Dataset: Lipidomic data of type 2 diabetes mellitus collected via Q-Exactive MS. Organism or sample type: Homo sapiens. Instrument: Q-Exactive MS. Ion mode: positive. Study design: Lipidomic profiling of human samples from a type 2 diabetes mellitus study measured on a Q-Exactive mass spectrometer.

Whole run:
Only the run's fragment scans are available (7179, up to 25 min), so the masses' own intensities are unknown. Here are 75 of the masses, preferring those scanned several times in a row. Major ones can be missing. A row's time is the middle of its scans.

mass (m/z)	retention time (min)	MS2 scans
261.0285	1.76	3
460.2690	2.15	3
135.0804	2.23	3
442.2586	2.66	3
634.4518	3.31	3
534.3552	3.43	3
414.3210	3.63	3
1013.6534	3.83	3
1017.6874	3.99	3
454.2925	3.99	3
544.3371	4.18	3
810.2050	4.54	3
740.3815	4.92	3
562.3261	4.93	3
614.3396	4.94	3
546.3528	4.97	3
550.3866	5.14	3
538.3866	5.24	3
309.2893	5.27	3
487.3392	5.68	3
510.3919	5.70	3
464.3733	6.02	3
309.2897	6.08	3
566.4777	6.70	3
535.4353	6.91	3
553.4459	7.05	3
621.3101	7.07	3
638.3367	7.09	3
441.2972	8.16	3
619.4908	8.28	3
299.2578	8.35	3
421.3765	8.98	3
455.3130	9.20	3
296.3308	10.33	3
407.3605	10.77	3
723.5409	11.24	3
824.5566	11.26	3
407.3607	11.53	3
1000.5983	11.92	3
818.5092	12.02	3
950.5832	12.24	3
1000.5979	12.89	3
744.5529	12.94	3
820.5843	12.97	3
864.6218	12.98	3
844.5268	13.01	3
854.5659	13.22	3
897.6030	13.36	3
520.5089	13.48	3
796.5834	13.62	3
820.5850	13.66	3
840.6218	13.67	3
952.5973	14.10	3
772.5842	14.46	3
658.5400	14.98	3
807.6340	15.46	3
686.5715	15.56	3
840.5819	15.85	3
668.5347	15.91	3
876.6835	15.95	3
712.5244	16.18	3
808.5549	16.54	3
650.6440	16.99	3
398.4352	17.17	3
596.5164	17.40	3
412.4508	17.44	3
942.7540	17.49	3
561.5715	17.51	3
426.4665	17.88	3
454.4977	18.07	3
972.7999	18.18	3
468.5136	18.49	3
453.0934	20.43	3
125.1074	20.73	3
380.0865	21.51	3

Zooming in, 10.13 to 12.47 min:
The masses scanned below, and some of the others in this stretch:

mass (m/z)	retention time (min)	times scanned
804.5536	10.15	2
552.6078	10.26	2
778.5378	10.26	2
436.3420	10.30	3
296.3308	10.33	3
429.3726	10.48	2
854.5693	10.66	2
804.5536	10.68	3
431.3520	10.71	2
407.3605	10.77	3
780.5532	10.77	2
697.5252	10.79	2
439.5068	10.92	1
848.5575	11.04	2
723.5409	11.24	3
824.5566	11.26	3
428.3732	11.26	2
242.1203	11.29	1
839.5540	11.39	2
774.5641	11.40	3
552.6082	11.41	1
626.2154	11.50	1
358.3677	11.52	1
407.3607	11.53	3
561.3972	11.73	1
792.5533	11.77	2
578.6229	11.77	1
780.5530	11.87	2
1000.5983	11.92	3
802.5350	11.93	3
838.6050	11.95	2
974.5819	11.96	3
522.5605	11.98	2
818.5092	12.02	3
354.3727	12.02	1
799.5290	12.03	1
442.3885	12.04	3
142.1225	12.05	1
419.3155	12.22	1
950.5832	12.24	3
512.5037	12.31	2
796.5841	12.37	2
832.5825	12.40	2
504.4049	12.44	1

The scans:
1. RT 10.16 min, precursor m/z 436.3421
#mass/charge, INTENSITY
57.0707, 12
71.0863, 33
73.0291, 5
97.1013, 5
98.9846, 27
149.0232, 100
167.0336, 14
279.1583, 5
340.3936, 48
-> Likely formula C26H42O4 ([M+NH4]+, ion C26H46NO4+).
Chance of each structure for C26H42O4 [M+NH4]+:
Diisononyl phthalate, CC(C)CCCCCCOC(=O)c1ccccc1C(=O)OCCCCCCC(C)C, p=0.06
Octyl decyl phthalate, CCCCCCCCCCOC(=O)c1ccccc1C(=O)OCCCCCCCC, p=0.04
bis(3,5,5-trimethylhexyl) benzene-1,4-dicarboxylate, CC(CCOC(=O)c1ccc(C(=O)OCCC(C)CC(C)(C)C)cc1)CC(C)(C)C, p=0.03
bis(3,5,5-trimethylhexyl) benzene-1,3-dicarboxylate, CC(CCOC(=O)c1cccc(C(=O)OCCC(C)CC(C)(C)C)c1)CC(C)(C)C, p=0.03
not listed, p=0.84
Assigned peaks:
167.0336 C8H7O4+
149.0232 C8H5O3+
97.1013 C7H13+
73.0291 C3H5O2+
71.0863 C5H11+
57.0707 C4H9+

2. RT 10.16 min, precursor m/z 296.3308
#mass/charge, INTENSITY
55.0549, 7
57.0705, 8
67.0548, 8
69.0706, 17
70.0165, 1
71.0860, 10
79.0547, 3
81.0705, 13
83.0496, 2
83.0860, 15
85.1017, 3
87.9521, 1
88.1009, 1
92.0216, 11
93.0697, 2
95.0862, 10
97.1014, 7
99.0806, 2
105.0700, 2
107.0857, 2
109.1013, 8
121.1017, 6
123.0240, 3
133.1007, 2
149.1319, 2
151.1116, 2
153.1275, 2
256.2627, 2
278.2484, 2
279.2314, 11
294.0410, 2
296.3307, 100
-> The ion is C20H42N+.
Assigned peaks:
296.3307 precursor
109.1013 C8H13+
97.1014 C7H13+
95.0862 C7H11+
85.1017 C6H13+
83.0860 C6H11+
81.0705 C6H9+
71.0860 C5H11+
69.0706 C5H9+
67.0548 C5H7+
57.0705 C4H9+
55.0549 C4H7+

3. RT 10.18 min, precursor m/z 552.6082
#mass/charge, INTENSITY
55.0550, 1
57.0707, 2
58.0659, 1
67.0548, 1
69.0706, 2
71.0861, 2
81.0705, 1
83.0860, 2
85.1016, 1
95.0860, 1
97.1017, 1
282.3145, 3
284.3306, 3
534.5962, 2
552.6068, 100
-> Likely formula C37H77NO ([M+H]+, ion C37H78NO+).
Chance of each structure for C37H77NO [M+H]+:
CCCCCCCCCCCCCCCCCCN(C)CC(O)CCCCCCCCCCCCCCCC (in silico), p=0.12
not listed, p=0.88
Assigned peaks:
552.6068 precursor
97.1017 C7H13+
95.0860 C7H11+
85.1016 C6H13+
83.0860 C6H11+
81.0705 C6H9+
71.0861 C5H11+
69.0706 C5H9+
67.0548 C5H7+
58.0659 C3H8N+
57.0707 C4H9+
55.0550 C4H7+

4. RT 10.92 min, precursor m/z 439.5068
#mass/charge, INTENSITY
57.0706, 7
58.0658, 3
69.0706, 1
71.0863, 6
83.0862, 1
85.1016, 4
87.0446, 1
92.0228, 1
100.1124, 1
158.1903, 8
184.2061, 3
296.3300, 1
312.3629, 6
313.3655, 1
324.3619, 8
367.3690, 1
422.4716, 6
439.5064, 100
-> Tentative composition C30H64N+. What was isolated is the M+1 isotope of that ion.

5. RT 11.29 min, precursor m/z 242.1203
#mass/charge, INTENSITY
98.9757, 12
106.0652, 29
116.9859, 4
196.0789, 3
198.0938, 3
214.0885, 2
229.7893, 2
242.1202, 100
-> Neutral losses: C2H6O to 196.0789. Fragments with one fitting formula: 106.0652 C7H8N+. Formula: undetermined. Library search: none.

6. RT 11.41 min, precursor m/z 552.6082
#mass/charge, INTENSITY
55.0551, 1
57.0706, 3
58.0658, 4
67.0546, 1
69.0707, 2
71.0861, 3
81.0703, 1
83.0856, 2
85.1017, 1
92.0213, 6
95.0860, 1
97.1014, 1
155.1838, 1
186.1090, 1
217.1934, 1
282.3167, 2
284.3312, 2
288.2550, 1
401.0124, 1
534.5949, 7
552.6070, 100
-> Likely formula C37H77NO ([M+H]+, ion C37H78NO+).
Chance of each structure for C37H77NO [M+H]+:
CCCCCCCCCCCCCCCCCCN(C)CC(O)CCCCCCCCCCCCCCCC (in silico), p=0.12
not listed, p=0.88
Assigned peaks:
552.6070 precursor
284.3312 C19H42N+
282.3167 C19H40N+
97.1014 C7H13+
95.0860 C7H11+
85.1017 C6H13+
83.0856 C6H11+
81.0703 C6H9+
71.0861 C5H11+
69.0707 C5H9+
67.0546 C5H7+
58.0658 C3H8N+
57.0706 C4H9+
55.0551 C4H7+

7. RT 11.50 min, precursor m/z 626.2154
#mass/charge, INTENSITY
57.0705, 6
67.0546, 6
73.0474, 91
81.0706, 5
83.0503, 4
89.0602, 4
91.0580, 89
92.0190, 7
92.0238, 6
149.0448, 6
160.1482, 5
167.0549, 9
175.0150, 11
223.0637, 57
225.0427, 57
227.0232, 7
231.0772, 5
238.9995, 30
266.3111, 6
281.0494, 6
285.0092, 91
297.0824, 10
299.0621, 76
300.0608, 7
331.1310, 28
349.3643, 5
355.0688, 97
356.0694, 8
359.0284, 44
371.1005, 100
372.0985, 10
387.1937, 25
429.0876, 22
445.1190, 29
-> Likely siloxane background ion.

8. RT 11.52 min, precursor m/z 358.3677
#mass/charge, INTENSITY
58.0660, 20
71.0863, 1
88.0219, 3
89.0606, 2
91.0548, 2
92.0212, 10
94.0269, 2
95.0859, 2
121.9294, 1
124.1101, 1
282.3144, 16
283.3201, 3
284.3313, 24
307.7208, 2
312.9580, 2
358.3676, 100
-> The ion is C22H48NO2+. This ion alone may not settle the call.
Assigned peaks:
358.3676 precursor
284.3313 C19H42N+
95.0859 C7H11+
71.0863 C5H11+
58.0660 C3H8N+

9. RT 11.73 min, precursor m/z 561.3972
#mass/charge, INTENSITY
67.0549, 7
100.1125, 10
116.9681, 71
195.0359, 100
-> Fragments with one fitting formula: 100.1125 C6H14N+, 67.0549 C5H7+. Formula: undetermined. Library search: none.

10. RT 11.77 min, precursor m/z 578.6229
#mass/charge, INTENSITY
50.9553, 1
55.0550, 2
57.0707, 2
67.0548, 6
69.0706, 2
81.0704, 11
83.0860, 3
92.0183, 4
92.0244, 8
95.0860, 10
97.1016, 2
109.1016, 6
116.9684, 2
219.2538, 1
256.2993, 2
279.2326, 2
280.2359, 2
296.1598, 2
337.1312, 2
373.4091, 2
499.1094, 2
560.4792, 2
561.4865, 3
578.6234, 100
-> Tentative composition C39H80NO+.
Assigned peaks:
578.6234 precursor
109.1016 C8H13+
97.1016 C7H13+
95.0860 C7H11+
83.0860 C6H11+
81.0704 C6H9+
69.0706 C5H9+
67.0548 C5H7+
57.0707 C4H9+
55.0550 C4H7+

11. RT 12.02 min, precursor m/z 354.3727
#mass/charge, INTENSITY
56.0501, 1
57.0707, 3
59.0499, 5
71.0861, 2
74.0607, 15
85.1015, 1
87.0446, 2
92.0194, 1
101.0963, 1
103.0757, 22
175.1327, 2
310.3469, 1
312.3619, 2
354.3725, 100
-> Fragments with one fitting formula: 103.0757 C5H11O2+, 87.0446 C4H7O2+, 74.0607 C3H8NO+, 71.0861 C5H11+. Formula: undetermined. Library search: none.

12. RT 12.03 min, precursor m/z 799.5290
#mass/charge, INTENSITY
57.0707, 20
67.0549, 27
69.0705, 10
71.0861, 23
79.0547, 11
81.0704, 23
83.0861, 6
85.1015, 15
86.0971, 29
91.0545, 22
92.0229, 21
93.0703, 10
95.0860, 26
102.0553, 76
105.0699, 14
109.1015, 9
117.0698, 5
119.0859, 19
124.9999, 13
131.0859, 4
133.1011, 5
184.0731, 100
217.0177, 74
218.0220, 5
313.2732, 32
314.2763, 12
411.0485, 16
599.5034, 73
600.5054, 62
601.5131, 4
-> Fragments with one fitting formula: 119.0859 C9H11+, 117.0698 C9H9+, 109.1015 C8H13+, 105.0699 C8H9+, 102.0553 C4H8NO2+, 95.0860 C7H11+, 93.0703 C7H9+, 91.0545 C7H7+, 86.0971 C5H12N+, 85.1015 C6H13+, 83.0861 C6H11+, 81.0704 C6H9+, 79.0547 C6H7+, 71.0861 C5H11+, 69.0705 C5H9+, 67.0549 C5H7+. Formula: undetermined. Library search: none.

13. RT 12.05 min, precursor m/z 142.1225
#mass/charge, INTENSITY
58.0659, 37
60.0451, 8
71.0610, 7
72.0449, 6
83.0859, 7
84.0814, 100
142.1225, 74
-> Likely formula C8H15NO ([M+H]+, ion C8H16NO+).
Assigned peaks:
142.1225 precursor
84.0814 C5H10N+
83.0859 C6H11+
72.0449 C3H6NO+
60.0451 C2H6NO+
58.0659 C3H8N+

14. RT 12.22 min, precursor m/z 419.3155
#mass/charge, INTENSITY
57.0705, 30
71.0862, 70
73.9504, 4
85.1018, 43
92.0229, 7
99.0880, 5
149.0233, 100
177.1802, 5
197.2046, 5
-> Likely formula C26H42O4 ([M+H]+, ion C26H43O4+).
Assigned peaks:
149.0233 C8H5O3+
85.1018 C6H13+
71.0862 C5H11+
57.0705 C4H9+

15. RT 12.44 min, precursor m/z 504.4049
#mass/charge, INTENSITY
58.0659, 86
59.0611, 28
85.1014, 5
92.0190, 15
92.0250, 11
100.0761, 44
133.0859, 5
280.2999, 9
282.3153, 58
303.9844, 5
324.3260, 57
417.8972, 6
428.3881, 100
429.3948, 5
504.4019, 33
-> Fragments with one fitting formula: 133.0859 C6H13O3+, 100.0761 C5H10NO+, 92.0250 C4H2N3+. Formula: undetermined. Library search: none.

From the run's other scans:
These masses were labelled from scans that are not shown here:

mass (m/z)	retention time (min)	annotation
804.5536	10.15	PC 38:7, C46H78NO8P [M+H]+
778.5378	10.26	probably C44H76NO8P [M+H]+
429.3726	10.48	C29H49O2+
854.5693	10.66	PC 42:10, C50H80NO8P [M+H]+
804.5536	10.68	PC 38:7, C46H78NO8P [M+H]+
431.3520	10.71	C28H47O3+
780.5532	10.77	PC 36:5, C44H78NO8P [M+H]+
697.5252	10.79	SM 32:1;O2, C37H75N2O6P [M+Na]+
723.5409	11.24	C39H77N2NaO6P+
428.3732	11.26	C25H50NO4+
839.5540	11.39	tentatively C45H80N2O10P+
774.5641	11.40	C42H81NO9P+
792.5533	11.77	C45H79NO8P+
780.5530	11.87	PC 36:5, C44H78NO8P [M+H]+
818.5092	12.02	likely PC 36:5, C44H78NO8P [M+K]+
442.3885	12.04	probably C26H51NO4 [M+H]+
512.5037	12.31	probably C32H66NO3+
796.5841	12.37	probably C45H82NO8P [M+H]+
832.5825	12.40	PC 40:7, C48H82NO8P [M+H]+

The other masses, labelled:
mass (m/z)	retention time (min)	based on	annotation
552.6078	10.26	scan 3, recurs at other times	probably C37H77NO [M+H]+ (perhaps background, or a peak's tail)
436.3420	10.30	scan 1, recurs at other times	probably C26H42O4 [M+NH4]+ (perhaps background, or a peak's tail)
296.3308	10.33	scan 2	C20H42N+
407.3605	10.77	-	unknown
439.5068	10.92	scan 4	perhaps an isotope peak of C30H64N+
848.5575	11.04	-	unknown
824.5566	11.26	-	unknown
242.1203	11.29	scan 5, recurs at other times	unknown (perhaps background, or a peak's tail)
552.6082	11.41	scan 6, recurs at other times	probably C37H77NO [M+H]+ (perhaps background, or a peak's tail)
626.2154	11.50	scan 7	probably a siloxane background ion
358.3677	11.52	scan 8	probably C22H48NO2+
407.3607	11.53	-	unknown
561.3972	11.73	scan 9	unknown
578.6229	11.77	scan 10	tentatively C39H80NO+
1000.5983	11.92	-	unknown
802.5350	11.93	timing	probably [M+Na]+ of the molecule that gives 780.5530 (PC 36:5)
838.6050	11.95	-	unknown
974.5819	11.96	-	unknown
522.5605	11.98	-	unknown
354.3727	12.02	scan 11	unknown
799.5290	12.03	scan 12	unknown
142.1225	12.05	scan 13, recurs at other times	probably C8H15NO [M+H]+ (perhaps background, or a peak's tail)
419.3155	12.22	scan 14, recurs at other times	probably C26H42O4 [M+H]+ (perhaps background, or a peak's tail)
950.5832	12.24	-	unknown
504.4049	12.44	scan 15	unknown

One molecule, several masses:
- At 11.87 min, 2 masses probably come from one molecule, PC 36:5 (C44H78NO8P): 780.5530 [M+H]+ and 802.5350 [M+Na]+.